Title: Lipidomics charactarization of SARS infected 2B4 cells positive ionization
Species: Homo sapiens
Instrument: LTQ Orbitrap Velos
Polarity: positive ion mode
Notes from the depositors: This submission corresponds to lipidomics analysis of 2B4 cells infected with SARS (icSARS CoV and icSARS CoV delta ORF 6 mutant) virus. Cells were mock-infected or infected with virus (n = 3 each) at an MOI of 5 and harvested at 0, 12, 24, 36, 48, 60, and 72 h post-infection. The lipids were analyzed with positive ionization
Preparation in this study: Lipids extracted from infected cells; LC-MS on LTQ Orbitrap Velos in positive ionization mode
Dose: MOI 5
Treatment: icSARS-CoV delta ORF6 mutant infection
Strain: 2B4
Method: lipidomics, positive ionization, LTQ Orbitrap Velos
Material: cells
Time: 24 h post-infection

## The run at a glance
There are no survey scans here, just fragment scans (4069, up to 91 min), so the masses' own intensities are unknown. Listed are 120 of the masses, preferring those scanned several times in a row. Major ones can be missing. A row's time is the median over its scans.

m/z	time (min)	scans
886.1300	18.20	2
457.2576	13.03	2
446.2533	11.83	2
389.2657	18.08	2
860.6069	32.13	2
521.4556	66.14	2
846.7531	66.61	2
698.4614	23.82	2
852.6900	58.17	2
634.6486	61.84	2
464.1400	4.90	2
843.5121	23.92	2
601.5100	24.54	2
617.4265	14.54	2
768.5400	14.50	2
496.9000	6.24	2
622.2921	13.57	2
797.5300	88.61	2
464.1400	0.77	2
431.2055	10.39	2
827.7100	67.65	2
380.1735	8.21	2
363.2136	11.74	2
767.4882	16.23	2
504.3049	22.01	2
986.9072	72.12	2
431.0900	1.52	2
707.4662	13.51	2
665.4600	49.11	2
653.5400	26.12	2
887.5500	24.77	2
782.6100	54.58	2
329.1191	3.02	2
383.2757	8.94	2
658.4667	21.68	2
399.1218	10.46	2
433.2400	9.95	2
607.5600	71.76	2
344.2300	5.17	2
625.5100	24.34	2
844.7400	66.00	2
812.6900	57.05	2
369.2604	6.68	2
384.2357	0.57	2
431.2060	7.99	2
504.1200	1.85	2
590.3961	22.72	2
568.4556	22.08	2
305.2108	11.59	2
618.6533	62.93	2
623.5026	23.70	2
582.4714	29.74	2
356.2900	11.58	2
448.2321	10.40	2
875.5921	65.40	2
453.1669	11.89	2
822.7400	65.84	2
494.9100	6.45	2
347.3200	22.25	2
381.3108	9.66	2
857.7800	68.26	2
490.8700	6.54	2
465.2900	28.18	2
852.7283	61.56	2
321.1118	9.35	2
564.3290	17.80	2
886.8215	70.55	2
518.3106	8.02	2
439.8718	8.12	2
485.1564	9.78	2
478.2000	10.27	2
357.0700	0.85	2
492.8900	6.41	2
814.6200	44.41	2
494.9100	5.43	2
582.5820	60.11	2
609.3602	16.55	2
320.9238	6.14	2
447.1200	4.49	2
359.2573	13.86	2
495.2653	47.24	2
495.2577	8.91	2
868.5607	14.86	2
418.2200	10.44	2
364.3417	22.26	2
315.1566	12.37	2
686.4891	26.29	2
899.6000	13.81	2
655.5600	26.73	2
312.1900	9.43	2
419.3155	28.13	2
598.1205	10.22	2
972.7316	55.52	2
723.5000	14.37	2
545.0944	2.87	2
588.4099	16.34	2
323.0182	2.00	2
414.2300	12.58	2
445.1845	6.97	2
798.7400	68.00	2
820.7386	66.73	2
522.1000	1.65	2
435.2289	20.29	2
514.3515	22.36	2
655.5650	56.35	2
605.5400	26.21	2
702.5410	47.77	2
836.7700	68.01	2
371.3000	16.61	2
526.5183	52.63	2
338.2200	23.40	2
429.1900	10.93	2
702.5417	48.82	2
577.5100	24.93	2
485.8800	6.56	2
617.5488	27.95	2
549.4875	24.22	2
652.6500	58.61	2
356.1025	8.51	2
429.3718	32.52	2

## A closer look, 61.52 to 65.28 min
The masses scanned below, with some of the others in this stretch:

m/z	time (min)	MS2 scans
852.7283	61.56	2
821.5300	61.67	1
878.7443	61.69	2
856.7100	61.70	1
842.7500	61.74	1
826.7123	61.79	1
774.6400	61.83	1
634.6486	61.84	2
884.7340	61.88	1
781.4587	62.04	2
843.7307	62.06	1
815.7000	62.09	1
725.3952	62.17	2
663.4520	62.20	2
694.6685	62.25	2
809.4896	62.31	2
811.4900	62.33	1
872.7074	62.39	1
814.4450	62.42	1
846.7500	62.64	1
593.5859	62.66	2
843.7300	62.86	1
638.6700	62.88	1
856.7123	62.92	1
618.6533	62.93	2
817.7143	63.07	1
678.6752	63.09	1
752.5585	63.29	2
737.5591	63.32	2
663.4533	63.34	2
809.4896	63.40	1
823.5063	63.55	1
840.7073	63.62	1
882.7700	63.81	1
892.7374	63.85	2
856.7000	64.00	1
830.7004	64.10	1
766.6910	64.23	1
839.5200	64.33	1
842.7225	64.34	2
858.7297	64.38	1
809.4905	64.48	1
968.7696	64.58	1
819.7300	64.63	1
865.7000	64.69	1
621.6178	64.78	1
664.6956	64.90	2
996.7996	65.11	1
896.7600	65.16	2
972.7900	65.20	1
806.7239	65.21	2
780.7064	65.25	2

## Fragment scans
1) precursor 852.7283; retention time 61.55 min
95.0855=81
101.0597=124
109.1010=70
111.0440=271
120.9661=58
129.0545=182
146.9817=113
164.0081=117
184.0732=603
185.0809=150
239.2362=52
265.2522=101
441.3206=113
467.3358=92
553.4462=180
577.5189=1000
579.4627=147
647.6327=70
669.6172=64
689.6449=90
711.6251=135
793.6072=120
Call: By mass alone: 129.0545 C6H9O3+, 111.0440 C6H7O2+, 109.1010 C8H13+, 101.0597 C5H9O2+, 95.0855 C7H11+.

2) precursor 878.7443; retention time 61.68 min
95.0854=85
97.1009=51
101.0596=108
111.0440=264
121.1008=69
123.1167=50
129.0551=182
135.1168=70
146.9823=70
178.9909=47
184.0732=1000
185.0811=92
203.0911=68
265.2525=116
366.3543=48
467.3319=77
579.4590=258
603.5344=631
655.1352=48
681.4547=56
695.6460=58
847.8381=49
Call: By mass alone: 135.1168 C10H15+, 129.0551 C6H9O3+, 121.1008 C9H13+, 111.0440 C6H7O2+, 101.0596 C5H9O2+, 97.1009 C7H13+, 95.0854 C7H11+.

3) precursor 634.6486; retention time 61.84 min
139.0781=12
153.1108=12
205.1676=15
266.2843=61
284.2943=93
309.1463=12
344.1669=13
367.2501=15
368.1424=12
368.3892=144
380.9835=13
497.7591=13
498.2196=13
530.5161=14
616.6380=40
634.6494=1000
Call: Tentatively the lipid Cer 42:0;O2 (C42H85NO3, [M+H-H2O]+). A better scan would help confirm this.
Peak formulas, by exact mass: 266.2843 C18H36N+; 284.2943 C18H38NO+; 368.3892 C24H50NO+; 616.6380 C42H82NO+ (loss of H2O); 634.6494 precursor

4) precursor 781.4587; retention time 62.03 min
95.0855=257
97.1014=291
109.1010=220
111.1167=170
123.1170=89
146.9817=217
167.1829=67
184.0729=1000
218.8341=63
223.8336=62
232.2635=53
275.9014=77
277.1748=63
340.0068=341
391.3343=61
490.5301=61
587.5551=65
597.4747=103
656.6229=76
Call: By mass alone: 123.1170 C9H15+, 111.1167 C8H15+, 109.1010 C8H13+, 97.1014 C7H13+, 95.0855 C7H11+.

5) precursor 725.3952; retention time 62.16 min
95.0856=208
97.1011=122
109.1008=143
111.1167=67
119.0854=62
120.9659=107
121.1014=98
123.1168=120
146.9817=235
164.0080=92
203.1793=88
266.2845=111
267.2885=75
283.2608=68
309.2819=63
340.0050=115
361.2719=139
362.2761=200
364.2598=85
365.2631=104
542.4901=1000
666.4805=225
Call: By mass alone: 123.1168 C9H15+, 121.1014 C9H13+, 119.0854 C9H11+, 111.1167 C8H15+, 109.1008 C8H13+, 97.1011 C7H13+, 95.0856 C7H11+.

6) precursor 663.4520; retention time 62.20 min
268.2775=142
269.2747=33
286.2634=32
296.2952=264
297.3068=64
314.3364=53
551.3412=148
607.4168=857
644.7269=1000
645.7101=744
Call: The ion is C42H64O4P+. A better scan would help confirm this. Much of the strong signal is not assigned to this ion.

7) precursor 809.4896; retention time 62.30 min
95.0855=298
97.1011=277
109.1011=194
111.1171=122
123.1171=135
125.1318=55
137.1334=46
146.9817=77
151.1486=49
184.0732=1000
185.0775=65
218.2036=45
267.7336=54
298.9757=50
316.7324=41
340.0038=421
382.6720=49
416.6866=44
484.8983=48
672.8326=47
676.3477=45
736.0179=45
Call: By mass alone: 125.1318 C9H17+, 123.1171 C9H15+, 111.1171 C8H15+, 109.1011 C8H13+, 97.1011 C7H13+, 95.0855 C7H11+.

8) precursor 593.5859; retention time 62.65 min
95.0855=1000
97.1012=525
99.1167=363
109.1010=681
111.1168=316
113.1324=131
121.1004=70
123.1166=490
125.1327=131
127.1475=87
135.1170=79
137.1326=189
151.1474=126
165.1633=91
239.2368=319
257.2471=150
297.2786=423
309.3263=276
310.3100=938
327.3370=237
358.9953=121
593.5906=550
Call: By mass alone: 165.1633 C12H21+, 151.1474 C11H19+, 137.1326 C10H17+, 135.1170 C10H15+, 127.1475 C9H19+, 125.1327 C9H17+, 123.1166 C9H15+, 113.1324 C8H17+, 111.1168 C8H15+, 109.1010 C8H13+, 99.1167 C7H15+, 97.1012 C7H13+, 95.0855 C7H11+.

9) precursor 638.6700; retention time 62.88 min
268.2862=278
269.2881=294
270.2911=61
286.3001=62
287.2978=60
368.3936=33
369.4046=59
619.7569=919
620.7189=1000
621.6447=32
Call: Reads as inorganic or metal-containing ion.

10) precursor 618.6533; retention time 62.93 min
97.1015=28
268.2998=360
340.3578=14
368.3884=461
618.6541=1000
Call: Likely formula C42H83NO ([M+H]+, ion C42H84NO+).
Chance of each structure for C42H83NO [M+H]+: N-[(Z)-octadec-9-enyl]tetracosanamide, CCCCCCCCC=CCCCCCCCCNC(=O)CCCCCCCCCCCCCCCCCCCCCCC, p=0.50; other, p=0.50
Peak formulas, by exact mass: 97.1015 C7H13+; 268.2998 C18H38N+; 368.3884 C24H50NO+; 618.6541 precursor

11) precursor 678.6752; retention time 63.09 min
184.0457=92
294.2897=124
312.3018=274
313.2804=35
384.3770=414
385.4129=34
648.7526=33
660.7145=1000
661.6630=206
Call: Ion formula probably C44H88NO3+.

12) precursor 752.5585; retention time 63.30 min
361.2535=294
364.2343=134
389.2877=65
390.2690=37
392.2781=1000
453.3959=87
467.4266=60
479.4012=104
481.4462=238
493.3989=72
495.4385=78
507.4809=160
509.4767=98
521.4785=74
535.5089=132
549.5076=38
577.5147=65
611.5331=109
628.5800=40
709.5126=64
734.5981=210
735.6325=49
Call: Tentatively the lipid PE O-38:5 (C43H78NO7P, [M+H]+).
Peak formulas, by exact mass: 361.2535 C26H33O+; 392.2781 C23H38NO4+; 495.4385 C31H59O4+; 507.4809 C36H61N+•; 535.5089 C35H67O3+

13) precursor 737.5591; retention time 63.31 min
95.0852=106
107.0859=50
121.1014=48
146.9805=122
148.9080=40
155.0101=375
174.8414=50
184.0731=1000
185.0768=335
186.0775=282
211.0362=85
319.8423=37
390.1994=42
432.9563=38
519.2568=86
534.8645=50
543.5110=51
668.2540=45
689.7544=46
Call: Probably SM 37:5;O2, C42H77N2O6P, as [M+H]+.
Peak formulas, by exact mass: 95.0852 C7H11+; 107.0859 C8H11+; 121.1014 C9H13+; 155.0101 C3H8O5P+; 184.0731 C5H15NO4P+; 211.0362 C6H12O6P+

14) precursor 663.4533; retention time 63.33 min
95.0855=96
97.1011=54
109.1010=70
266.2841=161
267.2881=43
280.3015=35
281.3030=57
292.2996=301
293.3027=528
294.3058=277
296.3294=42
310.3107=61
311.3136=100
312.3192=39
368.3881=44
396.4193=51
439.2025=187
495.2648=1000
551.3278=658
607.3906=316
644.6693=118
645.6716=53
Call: [M+H]+ of C42H63O4P; probably Tris(2,4-di-tert-butylphenyl)phosphate, CC(C)(C)c1ccc(OP(=O)(Oc2ccc(C(C)(C)C)cc2C(C)(C)C)Oc2ccc(C(C)(C)C)cc2C(C)(C)C)c(C(C)(C)C)c1 or a near isomer.
Chance of each structure for C42H63O4P [M+H]+: Tris(2,4-di-tert-butylphenyl)phosphate, CC(C)(C)c1ccc(OP(=O)(Oc2ccc(C(C)(C)C)cc2C(C)(C)C)Oc2ccc(C(C)(C)C)cc2C(C)(C)C)c(C(C)(C)C)c1, p=0.37; tris(3,5-ditert-butylphenyl) phosphate, CC(C)(C)c1cc(OP(=O)(Oc2cc(C(C)(C)C)cc(C(C)(C)C)c2)Oc2cc(C(C)(C)C)cc(C(C)(C)C)c2)cc(C(C)(C)C)c1, p=0.06; tris(2,5-ditert-butylphenyl) phosphate, CC(C)(C)c1ccc(C(C)(C)C)c(OP(=O)(Oc2cc(C(C)(C)C)ccc2C(C)(C)C)Oc2cc(C(C)(C)C)ccc2C(C)(C)C)c1, p=0.04; other, p=0.53
Peak formulas, by exact mass: 95.0855 C7H11+; 97.1011 C7H13+; 109.1010 C8H13+; 439.2025 C26H32O4P+; 495.2648 C30H40O4P+; 551.3278 C34H48O4P+; 607.3906 C38H56O4P+ (loss of C4H8)

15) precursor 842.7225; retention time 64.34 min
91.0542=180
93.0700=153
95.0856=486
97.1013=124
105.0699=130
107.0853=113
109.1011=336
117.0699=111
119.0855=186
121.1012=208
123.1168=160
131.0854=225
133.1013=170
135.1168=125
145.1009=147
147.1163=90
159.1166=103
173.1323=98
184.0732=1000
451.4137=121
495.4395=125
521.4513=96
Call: By mass alone: 173.1323 C13H17+, 159.1166 C12H15+, 147.1163 C11H15+, 145.1009 C11H13+, 135.1168 C10H15+, 133.1013 C10H13+, 131.0854 C10H11+, 123.1168 C9H15+, 121.1012 C9H13+, 119.0855 C9H11+, 117.0699 C9H9+, 109.1011 C8H13+, 107.0853 C8H11+, 105.0699 C8H9+, 97.1013 C7H13+, 95.0856 C7H11+, 93.0700 C7H9+, 91.0542 C7H7+. Possible markers: 91.0542 (benzyl or tropylium).

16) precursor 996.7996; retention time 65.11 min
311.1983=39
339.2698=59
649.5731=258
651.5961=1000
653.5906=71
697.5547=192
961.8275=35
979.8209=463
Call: The ion is C65H106NO6+. Likely class: Glycerolipids.
Peak formulas, by exact mass: 651.5961 C44H77NO2+•; 697.5547 C48H73O3+

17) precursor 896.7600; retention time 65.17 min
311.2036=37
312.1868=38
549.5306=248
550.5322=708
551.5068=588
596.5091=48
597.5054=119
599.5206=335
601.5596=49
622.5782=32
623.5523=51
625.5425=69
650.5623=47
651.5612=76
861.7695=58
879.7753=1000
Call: Ion formula probably C57H100NO6+. What was isolated is the M+2 isotope of that ion.

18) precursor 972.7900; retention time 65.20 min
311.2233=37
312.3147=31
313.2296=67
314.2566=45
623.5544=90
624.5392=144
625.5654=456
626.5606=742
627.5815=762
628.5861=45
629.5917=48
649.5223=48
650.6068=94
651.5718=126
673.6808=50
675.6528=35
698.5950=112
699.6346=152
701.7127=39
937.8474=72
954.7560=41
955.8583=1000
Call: Ion formula probably C63H104NO6+. What was isolated is the M+2 isotope of that ion.

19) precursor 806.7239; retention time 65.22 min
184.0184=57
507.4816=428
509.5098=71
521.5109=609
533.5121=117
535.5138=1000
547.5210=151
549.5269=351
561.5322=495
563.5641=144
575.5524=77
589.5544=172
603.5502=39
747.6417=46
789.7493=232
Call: The ion is C50H96NO6+. A better scan would help confirm this.

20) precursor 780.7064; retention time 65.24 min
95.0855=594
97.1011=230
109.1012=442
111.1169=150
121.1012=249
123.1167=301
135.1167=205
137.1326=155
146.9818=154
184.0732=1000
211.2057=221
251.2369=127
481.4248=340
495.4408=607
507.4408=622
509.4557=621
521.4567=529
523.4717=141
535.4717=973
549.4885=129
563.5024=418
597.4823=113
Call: triacylglycerol; TG 45:1; C48H90O6; [M+NH4]+. Sum composition; the individual chains are not resolved.
Peak formulas, by exact mass: 95.0855 C7H11+; 97.1011 C7H13+; 109.1012 C8H13+; 111.1169 C8H15+; 121.1012 C9H13+; 123.1167 C9H15+; 135.1167 C10H15+; 137.1326 C10H17+; 211.2057 C14H27O+; 251.2369 C17H31O+; 481.4248 C30H57O4+; 495.4408 C31H59O4+; 507.4408 C32H59O4+; 509.4557 C32H61O4+; 521.4567 C33H61O4+; 523.4717 C33H63O4+; 535.4717 C34H63O4+; 549.4885 C35H65O4+; 563.5024 C36H67O4+

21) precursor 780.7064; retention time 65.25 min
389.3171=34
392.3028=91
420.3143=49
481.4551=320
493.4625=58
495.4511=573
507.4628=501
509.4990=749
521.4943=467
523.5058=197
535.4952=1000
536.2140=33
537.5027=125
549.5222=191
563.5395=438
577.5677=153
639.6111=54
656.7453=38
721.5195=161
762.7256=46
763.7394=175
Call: Ion formula probably C48H94NO6+.
Peak formulas, by exact mass: 493.4625 C32H61O3+; 521.4943 C34H65O3+; 549.5222 C36H69O3+; 563.5395 C37H71O3+

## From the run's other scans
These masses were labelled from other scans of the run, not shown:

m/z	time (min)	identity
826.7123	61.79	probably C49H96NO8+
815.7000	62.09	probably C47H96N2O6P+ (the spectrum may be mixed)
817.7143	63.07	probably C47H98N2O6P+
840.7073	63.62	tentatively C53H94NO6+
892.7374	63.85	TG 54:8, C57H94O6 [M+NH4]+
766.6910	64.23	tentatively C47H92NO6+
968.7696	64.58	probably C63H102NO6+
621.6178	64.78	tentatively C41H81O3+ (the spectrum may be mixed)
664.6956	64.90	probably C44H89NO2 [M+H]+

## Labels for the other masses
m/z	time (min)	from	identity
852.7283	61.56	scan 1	unassigned
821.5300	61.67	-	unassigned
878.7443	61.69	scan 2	unassigned
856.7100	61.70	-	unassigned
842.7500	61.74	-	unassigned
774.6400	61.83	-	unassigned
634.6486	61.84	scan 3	tentatively Cer 42:0;O2, C42H85NO3 [M+H-H2O]+
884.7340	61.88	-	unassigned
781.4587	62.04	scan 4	unassigned
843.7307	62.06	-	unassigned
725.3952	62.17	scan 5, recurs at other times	unassigned (perhaps background, or a peak's tail)
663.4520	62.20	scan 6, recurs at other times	probably C42H64O4P+ (the spectrum may be mixed) (perhaps background, or a peak's tail)
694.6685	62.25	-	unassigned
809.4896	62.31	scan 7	unassigned
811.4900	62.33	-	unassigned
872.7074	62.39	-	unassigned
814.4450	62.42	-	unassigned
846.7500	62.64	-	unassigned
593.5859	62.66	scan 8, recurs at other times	unassigned (perhaps background, or a peak's tail)
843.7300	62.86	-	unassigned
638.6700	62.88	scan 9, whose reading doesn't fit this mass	unassigned
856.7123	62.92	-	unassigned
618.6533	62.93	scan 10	probably C42H83NO [M+H]+
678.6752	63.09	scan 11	tentatively C44H88NO3+
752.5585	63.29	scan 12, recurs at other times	tentatively PE O-38:5, C43H78NO7P [M+H]+ (perhaps background, or a peak's tail)
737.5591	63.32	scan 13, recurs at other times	likely SM 37:5;O2, C42H77N2O6P [M+H]+ (perhaps background, or a peak's tail)
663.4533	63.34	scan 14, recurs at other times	likely Tris(2,4-di-tert-butylphenyl)phosphate or an isomer, C42H63O4P [M+H]+, usually a lab contaminant (perhaps background, or a peak's tail)
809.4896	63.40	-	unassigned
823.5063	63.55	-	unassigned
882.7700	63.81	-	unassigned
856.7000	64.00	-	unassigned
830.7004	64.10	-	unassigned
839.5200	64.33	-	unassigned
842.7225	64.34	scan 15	unassigned
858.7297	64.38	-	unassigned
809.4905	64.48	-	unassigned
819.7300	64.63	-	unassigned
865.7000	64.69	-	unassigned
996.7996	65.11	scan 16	C65H106NO6+
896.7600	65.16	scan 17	perhaps an isotope peak of C57H100NO6+
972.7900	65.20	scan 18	perhaps an isotope peak of C63H104NO6+
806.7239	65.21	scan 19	probably C50H96NO6+
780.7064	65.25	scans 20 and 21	TG 45:1, C48H90O6 [M+NH4]+